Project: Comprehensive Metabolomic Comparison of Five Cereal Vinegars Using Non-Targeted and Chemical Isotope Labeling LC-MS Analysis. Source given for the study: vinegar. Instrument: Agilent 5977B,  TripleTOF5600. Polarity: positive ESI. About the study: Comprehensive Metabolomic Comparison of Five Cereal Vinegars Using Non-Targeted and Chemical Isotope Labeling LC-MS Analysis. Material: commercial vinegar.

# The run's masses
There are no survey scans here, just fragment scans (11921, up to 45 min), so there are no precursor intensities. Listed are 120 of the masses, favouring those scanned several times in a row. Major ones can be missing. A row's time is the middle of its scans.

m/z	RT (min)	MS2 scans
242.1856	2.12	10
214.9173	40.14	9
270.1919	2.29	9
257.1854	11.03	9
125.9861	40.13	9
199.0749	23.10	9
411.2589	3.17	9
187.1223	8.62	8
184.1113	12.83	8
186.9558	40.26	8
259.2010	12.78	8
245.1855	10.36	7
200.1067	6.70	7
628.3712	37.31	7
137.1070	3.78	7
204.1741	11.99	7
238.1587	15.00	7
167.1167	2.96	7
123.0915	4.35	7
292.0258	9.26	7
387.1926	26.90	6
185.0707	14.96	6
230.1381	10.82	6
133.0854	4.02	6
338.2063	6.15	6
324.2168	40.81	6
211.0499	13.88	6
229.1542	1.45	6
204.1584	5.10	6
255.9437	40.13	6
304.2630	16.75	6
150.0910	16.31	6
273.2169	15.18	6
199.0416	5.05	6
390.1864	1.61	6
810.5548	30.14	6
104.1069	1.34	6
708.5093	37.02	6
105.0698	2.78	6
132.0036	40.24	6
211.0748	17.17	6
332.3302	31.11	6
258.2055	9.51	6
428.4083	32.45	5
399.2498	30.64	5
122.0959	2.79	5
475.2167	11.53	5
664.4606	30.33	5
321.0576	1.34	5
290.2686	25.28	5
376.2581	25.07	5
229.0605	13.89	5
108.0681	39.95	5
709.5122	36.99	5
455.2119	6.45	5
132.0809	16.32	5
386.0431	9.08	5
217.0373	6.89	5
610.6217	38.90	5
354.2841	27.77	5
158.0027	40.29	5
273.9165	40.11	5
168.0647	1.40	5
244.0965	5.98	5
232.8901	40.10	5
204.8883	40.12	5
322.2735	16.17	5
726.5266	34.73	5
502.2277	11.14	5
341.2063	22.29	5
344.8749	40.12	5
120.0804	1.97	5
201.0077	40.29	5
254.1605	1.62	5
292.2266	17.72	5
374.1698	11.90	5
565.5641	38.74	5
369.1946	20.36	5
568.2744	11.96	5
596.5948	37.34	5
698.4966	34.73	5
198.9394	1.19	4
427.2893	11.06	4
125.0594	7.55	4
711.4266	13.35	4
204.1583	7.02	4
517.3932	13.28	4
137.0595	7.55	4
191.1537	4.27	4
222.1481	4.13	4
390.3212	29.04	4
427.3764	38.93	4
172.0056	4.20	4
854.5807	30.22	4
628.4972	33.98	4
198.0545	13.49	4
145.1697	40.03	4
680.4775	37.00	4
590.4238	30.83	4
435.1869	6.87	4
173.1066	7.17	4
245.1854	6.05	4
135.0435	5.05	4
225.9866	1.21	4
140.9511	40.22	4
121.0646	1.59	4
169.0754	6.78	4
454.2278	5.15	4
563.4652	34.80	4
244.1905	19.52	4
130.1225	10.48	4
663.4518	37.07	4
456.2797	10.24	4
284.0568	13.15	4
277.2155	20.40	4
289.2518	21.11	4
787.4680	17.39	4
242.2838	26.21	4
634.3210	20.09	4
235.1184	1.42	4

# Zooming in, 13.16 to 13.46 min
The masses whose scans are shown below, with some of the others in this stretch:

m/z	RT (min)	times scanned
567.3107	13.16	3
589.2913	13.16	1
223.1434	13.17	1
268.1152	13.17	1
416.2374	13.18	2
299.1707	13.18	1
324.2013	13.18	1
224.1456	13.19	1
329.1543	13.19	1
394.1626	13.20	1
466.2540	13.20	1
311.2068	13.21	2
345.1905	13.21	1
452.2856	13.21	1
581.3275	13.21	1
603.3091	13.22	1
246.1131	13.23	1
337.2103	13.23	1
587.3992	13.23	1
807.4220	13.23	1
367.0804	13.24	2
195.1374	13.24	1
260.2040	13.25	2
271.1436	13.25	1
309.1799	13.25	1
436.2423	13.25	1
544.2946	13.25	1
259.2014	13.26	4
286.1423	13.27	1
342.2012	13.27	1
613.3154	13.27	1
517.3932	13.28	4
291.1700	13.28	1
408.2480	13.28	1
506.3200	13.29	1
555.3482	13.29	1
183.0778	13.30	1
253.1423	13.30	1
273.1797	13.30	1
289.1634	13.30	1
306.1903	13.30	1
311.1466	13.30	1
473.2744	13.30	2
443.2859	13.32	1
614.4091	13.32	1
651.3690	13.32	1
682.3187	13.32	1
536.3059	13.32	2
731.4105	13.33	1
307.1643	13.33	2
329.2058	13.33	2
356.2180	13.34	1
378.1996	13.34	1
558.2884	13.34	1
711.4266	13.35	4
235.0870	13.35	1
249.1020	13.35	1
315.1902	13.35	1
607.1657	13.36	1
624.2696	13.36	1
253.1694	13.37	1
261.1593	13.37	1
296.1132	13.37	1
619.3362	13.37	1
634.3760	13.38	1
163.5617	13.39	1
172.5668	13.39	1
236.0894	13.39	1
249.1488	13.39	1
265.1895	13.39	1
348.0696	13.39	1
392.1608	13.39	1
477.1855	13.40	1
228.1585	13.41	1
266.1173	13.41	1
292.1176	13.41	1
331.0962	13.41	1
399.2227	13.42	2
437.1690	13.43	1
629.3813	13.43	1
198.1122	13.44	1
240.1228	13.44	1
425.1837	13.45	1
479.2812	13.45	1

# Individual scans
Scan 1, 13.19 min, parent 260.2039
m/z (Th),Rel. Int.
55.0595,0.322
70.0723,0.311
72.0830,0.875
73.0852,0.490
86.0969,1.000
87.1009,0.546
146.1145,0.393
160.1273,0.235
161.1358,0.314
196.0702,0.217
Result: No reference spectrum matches. No confident formula. Small ions: 86.0969 C5H12N+.

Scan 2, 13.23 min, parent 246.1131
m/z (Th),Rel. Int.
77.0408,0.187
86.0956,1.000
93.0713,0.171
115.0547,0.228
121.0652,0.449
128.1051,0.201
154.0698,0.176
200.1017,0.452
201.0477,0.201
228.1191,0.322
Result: Tentative composition C14H16NO3+. A better scan would help confirm this.

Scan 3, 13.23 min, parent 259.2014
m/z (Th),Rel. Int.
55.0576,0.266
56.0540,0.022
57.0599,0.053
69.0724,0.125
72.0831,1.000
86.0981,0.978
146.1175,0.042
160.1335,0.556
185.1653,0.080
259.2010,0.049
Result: The ion is C13H27N2O3+. May be an in-source fragment. Much of the strong signal is not assigned to this ion.

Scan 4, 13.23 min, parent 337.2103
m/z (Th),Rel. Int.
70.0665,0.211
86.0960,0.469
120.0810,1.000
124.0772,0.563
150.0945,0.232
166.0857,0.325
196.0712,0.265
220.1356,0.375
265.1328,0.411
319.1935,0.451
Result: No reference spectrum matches. No confident formula. Small ions: 120.0810 C8H10N+, 86.0960 C5H12N+.

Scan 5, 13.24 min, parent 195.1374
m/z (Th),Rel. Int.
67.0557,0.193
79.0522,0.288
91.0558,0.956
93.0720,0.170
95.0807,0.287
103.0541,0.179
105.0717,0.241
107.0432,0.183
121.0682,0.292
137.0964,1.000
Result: C12H19O2+; most likely C12H18O2 as [M+H]+. No structure assigned. Much of the strong signal is not assigned to this ion.

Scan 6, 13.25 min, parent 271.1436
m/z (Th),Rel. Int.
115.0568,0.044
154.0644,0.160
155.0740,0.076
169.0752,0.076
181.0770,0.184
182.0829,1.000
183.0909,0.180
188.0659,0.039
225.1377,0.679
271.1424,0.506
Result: C16H19N2O2+; most likely C16H18N2O2 as [M+H]+. No structure assigned.
Fragment ions:
  154.0644 = C11H8N+
  169.0752 = C11H9N2+
  181.0770 = C12H9N2+ (C4H10O2 lost)
  182.0829 = C12H10N2+•
  183.0909 = C12H11N2+ (C4H8O2 lost)
  225.1377 = C15H17N2+ (CH2O2 lost)
  271.1424 = C16H19N2O2+ precursor

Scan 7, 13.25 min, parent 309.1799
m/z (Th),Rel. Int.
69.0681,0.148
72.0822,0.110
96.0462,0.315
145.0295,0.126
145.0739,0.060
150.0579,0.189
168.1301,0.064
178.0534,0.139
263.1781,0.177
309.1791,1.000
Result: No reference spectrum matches. No confident formula.

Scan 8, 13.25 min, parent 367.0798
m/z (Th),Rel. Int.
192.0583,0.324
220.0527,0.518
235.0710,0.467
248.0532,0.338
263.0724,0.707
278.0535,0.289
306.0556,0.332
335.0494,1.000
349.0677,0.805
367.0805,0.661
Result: Tentative composition C20H15O7+.

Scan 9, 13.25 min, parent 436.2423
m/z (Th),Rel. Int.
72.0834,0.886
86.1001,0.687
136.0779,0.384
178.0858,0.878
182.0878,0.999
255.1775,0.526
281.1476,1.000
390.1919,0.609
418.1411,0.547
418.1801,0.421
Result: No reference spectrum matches. No confident formula.

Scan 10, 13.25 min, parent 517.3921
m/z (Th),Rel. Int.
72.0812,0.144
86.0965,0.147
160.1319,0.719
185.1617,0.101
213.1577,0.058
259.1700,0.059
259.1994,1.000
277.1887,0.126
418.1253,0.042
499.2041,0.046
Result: The ion is C26H53N4O6+. Likely class: Carboxylic acids and derivatives.
Fragment ions:
  72.0812 = C4H10N+
  86.0965 = C5H12N+
  259.1700 = C17H23O2+

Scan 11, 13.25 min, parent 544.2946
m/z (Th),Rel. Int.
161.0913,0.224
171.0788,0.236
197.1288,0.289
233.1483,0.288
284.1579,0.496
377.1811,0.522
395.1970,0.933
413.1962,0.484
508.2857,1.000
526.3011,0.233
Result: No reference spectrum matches. No confident formula. Small ions: 161.0913 C6H13N2O3+.

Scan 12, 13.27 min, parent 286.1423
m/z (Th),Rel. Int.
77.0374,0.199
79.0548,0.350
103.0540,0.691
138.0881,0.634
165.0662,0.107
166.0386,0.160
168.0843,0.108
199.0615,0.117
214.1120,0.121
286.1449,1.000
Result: C17H20NO3+; most likely C17H19NO3 as [M+H]+. No structure assigned.

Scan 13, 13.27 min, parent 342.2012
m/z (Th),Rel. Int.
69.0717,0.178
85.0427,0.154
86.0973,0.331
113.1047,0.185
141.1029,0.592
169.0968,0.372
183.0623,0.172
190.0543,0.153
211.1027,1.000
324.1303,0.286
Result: Tentative composition C16H28N3O5+. The call may need more than this one scan.

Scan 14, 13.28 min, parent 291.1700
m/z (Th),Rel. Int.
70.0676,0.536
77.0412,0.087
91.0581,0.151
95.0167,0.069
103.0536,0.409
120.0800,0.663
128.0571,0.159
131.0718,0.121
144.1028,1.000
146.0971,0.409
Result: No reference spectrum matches. No confident formula. Small ions: 146.0971 C10H12N+, 144.1028 C7H14NO2+.

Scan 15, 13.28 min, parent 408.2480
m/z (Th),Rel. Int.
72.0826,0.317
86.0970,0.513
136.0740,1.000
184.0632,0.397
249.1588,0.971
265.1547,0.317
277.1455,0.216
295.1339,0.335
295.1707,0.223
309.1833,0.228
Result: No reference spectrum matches. No confident formula. Small ions: 86.0970 C5H12N+.

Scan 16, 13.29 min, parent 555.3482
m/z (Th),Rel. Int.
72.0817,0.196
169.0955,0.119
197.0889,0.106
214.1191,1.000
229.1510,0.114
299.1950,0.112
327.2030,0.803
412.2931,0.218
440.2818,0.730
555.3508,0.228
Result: C26H47N6O7+; most likely C26H46N6O7 as [M+H]+. No structure assigned.
Fragment ions:
  72.0817 = C4H10N+
  169.0955 = C6H11N5O+•
  197.0889 = C4H13N4O5+
  214.1191 = C9H16N3O3+
  327.2030 = C15H27N4O4+
  412.2931 = C20H38N5O4+
  555.3508 = C26H47N6O7+ precursor
Chance of each structure for C26H46N6O7 [M+H]+:
  CCC(C)C(NC(=O)C(NC(=O)C(CC(N)=O)NC(=O)C(N)CC(C)C)C(C)C)C(=O)N1CCCC1C(=O)O (in silico) (8%)
  CCC(C)C(N)C(=O)NC(C(=O)NC(CC(N)=O)C(=O)NC(C(=O)N1CCCC1C(=O)O)C(C)CC)C(C)C (in silico) (6%)
  CC(C)CC(N)C(=O)NC(C(=O)NC(CC(N)=O)C(=O)N1CCCC1C(=O)NC(CC(C)C)C(=O)O)C(C)C (3%)
  other (83%)

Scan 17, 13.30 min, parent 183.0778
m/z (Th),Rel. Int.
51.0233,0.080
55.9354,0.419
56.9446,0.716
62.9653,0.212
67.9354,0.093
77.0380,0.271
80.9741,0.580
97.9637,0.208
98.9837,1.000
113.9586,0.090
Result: C6H16O4P+; most likely C6H15O4P as [M+H]+. No structure assigned. Likely class: Organic phosphoric acids and derivatives.
Fragment ions:
  51.0233 = C4H3+
  77.0380 = C6H5+
  80.9741 = H2O3P+
  98.9837 = H4O4P+ (C6H12 lost)
Chance of each structure for C6H15O4P [M+H]+:
  Triethyl phosphate, CCOP(=O)(OCC)OCC (30%)
  Diisopropylphosphate, CC(C)OP(=O)(O)OC(C)C (18%)
  other (52%)

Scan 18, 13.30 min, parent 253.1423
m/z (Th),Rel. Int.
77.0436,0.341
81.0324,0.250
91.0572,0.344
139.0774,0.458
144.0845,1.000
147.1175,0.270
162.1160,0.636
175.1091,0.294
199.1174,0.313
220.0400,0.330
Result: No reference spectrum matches. No confident formula. Small ions: 147.1175 C11H15+.

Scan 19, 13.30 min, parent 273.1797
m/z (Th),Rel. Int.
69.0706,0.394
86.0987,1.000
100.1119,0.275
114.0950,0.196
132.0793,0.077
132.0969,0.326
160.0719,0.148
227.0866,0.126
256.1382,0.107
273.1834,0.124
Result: Tentative composition C13H25N2O4+. The call may need more than this one scan. Much of the strong signal is not assigned to this ion.

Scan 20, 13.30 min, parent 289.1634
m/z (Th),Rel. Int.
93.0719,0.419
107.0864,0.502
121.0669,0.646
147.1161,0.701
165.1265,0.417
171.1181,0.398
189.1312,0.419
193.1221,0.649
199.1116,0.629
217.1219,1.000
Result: C14H25O6+; most likely C14H24O6 as [M+H]+. No structure assigned.
Fragment ions:
  107.0864 = C8H11+
  147.1161 = C11H15+
  165.1265 = C11H17O+
  171.1181 = C13H15+
  193.1221 = C12H17O2+
  199.1116 = C14H15O+
  217.1219 = C14H17O2+
Chance of each structure for C14H24O6 [M+H]+:
  3,10-dihydroxy-4,9-dimethyldodec-6-enedioic acid, CC(CC=CCC(C)C(O)CC(=O)O)C(O)CC(=O)O (29%)
  other (71%)

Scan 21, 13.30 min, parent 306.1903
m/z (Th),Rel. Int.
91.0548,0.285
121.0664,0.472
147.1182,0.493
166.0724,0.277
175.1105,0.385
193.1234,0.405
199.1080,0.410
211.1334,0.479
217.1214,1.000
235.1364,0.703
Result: Comes out with scan 20, and together they fit one molecule, C14H24O6, as [M+H]+ there and [M+NH4]+ here. So this ion is probably C14H28NO6+.

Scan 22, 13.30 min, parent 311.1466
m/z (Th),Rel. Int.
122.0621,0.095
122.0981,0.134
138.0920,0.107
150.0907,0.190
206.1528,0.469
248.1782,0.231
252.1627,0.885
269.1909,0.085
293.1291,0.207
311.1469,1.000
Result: Comes out with scan 20, and the two masses fit one molecule, C14H24O6, as [M+H]+ there and [M+Na]+ here. The ion is then C14H24NaO6+.

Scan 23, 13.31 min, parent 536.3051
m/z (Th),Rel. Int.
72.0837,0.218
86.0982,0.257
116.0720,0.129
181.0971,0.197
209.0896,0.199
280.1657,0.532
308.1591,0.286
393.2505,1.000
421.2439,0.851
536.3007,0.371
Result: C26H42N5O7+; most likely C26H41N5O7 as [M+H]+. No structure assigned. Likely class: Polypeptides.
Fragment ions:
  181.0971 = C9H13N2O2+
  280.1657 = C14H22N3O3+
  308.1591 = C15H22N3O4+
  393.2505 = C20H33N4O4+
  421.2439 = C21H33N4O5+
Chance of each structure for C26H41N5O7 [M+H]+:
  CCC(C)C(NC(=O)C(NC(=O)C1CCCN1C(=O)C1CCC(=O)N1)C(C)C)C(=O)N1CCCC1C(=O)O (in silico) (11%)
  other (89%)

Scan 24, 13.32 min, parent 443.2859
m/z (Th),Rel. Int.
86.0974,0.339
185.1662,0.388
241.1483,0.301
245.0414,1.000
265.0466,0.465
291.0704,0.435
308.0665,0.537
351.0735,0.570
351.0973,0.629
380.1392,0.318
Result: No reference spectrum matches. No confident formula. Small ions: 86.0974 C5H12N+.

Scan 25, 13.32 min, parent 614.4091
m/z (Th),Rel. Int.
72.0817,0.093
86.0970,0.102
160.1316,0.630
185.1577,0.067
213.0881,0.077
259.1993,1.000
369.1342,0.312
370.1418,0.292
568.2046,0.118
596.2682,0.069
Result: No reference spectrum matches. No confident formula. Small ions: 86.0970 C5H12N+, 72.0817 C4H10N+.

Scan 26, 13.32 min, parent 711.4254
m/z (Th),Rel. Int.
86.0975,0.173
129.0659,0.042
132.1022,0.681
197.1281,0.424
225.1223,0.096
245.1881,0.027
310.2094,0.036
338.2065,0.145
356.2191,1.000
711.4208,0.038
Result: The ion is C34H59N6O10+.
Fragment ions:
  86.0975 = C5H12N+
  129.0659 = C5H9N2O2+
  132.1022 = C6H14NO2+
  197.1281 = C10H17N2O2+
  338.2065 = C17H28N3O4+
  356.2191 = C17H30N3O5+
  711.4208 = C34H59N6O10+ precursor

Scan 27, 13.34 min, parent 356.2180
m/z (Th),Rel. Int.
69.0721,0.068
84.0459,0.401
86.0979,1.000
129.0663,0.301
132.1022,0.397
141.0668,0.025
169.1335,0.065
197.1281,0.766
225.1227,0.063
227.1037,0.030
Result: The ion is C17H30N3O5+.
Fragment ions:
  129.0663 = C5H9N2O2+
  132.1022 = C6H14NO2+
  169.1335 = C9H17N2O+
  197.1281 = C10H17N2O2+
  225.1227 = C11H17N2O3+

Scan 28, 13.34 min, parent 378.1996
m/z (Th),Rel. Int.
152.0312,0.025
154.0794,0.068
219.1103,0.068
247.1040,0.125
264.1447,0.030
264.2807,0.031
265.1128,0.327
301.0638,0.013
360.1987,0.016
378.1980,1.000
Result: Tentative composition C17H29N3NaO5+. This ion alone may not settle the call.

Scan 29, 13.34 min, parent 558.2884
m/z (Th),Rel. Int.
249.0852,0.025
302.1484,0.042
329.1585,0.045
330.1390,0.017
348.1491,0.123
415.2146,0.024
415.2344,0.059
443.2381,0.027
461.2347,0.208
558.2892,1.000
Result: Appears at about the same time as scan 23, and together they fit one molecule, C26H41N5O7, as [M+H]+ there and [M+Na]+ here. That would make the ion C26H41N5NaO7+.
Fragment ions:
  249.0852 = C10H14N2NaO4+
  461.2347 = C21H34N4NaO6+ (C5H7NO lost)
  558.2892 = C26H41N5NaO7+ precursor
Chance of each structure for C26H41N5O7 [M+Na]+:
  CCC(C)C(NC(=O)C(NC(=O)C1CCCN1C(=O)C1CCC(=O)N1)C(C)C)C(=O)N1CCCC1C(=O)O (in silico) (7%)
  CC(C)CC(NC(=O)C(NC(=O)C1CCCN1C(=O)C1CCC(=O)N1)C(C)C)C(=O)N1CCCC1C(=O)O (in silico) (4%)
  other (89%)

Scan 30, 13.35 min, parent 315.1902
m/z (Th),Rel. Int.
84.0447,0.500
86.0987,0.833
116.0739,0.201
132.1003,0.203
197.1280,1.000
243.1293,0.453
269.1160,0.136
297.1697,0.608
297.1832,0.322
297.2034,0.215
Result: C15H27N2O5+; most likely C15H26N2O5 as [M+H]+. No structure assigned.

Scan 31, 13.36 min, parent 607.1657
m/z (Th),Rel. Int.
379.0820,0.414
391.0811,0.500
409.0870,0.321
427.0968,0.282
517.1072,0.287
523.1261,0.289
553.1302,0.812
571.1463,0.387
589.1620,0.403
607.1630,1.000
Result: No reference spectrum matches. No confident formula. Losses from the precursor: 2 H2O to 571.1463.

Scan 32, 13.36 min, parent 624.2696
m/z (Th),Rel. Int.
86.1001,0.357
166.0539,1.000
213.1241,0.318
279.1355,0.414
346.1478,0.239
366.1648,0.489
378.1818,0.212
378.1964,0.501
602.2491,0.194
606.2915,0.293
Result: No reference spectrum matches. Candidate ion formulas, none certain: C36H38N3O7+, score 0.13.

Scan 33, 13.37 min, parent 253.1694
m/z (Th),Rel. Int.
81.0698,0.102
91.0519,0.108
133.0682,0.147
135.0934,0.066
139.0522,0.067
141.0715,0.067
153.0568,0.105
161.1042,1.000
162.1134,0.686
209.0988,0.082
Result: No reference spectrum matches. No confident formula. Small ions: 81.0698 C6H9+.

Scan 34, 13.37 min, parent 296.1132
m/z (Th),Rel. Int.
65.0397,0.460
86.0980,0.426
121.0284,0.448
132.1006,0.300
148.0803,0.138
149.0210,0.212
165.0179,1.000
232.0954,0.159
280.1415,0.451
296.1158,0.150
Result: C14H18NO6+; most likely C14H17NO6 as [M+H]+. No structure assigned.
Fragment ions:
  65.0397 = C5H5+
  121.0284 = C7H5O2+
  165.0179 = C8H5O4+
  232.0954 = C13H14NO3+ (CH2O2 + H2O lost)
  296.1158 = C14H18NO6+ precursor

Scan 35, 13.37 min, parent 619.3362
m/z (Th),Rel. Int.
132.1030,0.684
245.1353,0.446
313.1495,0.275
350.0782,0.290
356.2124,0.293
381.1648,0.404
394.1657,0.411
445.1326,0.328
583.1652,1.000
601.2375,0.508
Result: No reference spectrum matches. No confident formula. Small ions: 132.1030 C6H14NO2+.

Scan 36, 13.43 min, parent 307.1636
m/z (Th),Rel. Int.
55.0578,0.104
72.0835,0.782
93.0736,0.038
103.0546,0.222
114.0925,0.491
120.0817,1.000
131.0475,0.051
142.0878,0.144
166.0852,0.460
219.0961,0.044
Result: C16H23N2O4+; most likely C16H22N2O4 as [M+H]+. No structure assigned. Likely class: Carboxylic acids and derivatives. A better scan would help confirm this.
Fragment ions:
  103.0546 = C8H7+
  114.0925 = C6H12NO+
  120.0817 = C8H10N+
Chance of each structure for C16H22N2O4 [M+H]+:
  Acetyl-valyl-phenylalanine, CC(=O)NC(C(=O)NC(Cc1ccccc1)C(=O)O)C(C)C (19%)
  2-[[(2S)-2-acetamidopentanoyl]amino]-3-phenylpropanoic acid, CCCC(NC(C)=O)C(=O)NC(Cc1ccccc1)C(=O)O (in silico) (8%)
  other (73%)

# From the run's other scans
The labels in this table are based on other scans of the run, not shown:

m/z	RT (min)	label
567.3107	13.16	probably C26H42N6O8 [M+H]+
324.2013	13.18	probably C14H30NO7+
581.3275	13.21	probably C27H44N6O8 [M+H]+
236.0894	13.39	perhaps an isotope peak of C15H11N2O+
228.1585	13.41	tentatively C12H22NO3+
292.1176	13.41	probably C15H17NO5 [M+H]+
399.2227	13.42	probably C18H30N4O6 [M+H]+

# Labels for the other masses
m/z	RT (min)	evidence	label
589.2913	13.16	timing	probably [M+Na]+ of the molecule that gives 567.3107 (C26H42N6O8)
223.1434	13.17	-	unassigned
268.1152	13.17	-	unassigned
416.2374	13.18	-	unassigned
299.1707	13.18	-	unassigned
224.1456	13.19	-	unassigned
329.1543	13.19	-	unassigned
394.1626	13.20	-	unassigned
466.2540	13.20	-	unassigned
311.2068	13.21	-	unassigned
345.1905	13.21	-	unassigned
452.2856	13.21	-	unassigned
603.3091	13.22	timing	probably [M+Na]+ of the molecule that gives 581.3275 (C27H44N6O8)
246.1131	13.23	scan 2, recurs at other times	tentatively C14H16NO3+ (perhaps background, or a peak's tail)
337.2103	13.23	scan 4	unassigned
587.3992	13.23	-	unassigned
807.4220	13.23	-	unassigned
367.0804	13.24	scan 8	tentatively C20H15O7+
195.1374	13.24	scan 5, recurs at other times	probably C12H18O2 [M+H]+ (the spectrum may be mixed) (perhaps background, or a peak's tail)
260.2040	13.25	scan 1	unassigned
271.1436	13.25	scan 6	probably C16H18N2O2 [M+H]+
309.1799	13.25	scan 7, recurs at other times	unassigned (perhaps background, or a peak's tail)
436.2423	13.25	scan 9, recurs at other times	unassigned (perhaps background, or a peak's tail)
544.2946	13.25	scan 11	unassigned
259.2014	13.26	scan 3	probably C13H27N2O3+ (the spectrum may be mixed)
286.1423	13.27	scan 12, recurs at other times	probably C17H19NO3 [M+H]+ (perhaps background, or a peak's tail)
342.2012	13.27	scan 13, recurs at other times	tentatively C16H28N3O5+ (perhaps background, or a peak's tail)
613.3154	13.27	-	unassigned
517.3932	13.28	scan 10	C26H53N4O6+
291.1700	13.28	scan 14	unassigned
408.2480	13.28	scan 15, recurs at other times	unassigned (perhaps background, or a peak's tail)
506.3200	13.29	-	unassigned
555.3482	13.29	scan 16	probably C26H46N6O7 [M+H]+
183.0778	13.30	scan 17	probably C6H15O4P [M+H]+
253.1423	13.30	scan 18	unassigned
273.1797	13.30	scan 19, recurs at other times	tentatively C13H25N2O4+ (the spectrum may be mixed) (perhaps background, or a peak's tail)
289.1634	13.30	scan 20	probably C14H24O6 [M+H]+
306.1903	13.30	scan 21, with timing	probably [M+NH4]+ of the molecule that gives 289.1634 (C14H24O6)
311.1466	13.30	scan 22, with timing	probably [M+Na]+ of the molecule that gives 289.1634 (C14H24O6)
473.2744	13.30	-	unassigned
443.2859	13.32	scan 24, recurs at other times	unassigned (perhaps background, or a peak's tail)
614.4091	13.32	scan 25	unassigned
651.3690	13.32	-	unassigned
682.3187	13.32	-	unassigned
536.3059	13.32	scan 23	probably C26H41N5O7 [M+H]+
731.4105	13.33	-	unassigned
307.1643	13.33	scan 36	probably C16H22N2O4 [M+H]+
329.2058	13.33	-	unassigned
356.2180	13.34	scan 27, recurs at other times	C17H30N3O5+ (perhaps background, or a peak's tail)
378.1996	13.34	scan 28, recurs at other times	tentatively C17H29N3NaO5+ (perhaps background, or a peak's tail)
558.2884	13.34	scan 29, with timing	probably [M+Na]+ of the molecule that gives 536.3059 (C26H41N5O7)
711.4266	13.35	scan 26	C34H59N6O10+
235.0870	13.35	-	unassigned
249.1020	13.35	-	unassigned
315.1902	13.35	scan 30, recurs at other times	probably C15H26N2O5 [M+H]+ (perhaps background, or a peak's tail)
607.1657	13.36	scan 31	unassigned
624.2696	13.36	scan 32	unassigned
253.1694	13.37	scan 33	unassigned
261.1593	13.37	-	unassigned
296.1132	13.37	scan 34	probably C14H17NO6 [M+H]+
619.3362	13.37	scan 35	unassigned
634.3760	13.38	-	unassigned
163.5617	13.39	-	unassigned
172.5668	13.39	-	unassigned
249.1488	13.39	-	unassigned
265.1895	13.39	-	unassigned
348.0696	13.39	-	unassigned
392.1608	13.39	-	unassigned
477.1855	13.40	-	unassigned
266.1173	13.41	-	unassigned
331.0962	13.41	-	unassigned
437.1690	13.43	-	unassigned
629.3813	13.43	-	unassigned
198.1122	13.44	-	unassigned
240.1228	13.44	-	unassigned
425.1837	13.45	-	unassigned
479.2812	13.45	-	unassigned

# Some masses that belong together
- At 13.16 min, 2 masses probably come from one molecule, C26H42N6O8: 567.3107 [M+H]+ and 589.2913 [M+Na]+.
- At 13.21 min, 2 masses probably come from one molecule, C27H44N6O8: 581.3275 [M+H]+ and 603.3091 [M+Na]+.
- At 13.30 min, 3 masses probably come from one molecule, C14H24O6: 289.1634 [M+H]+, 311.1466 [M+Na]+ and 306.1903 [M+NH4]+.
- At 13.32 min, 2 masses probably come from one molecule, C26H41N5O7: 536.3059 [M+H]+ and 558.2884 [M+Na]+.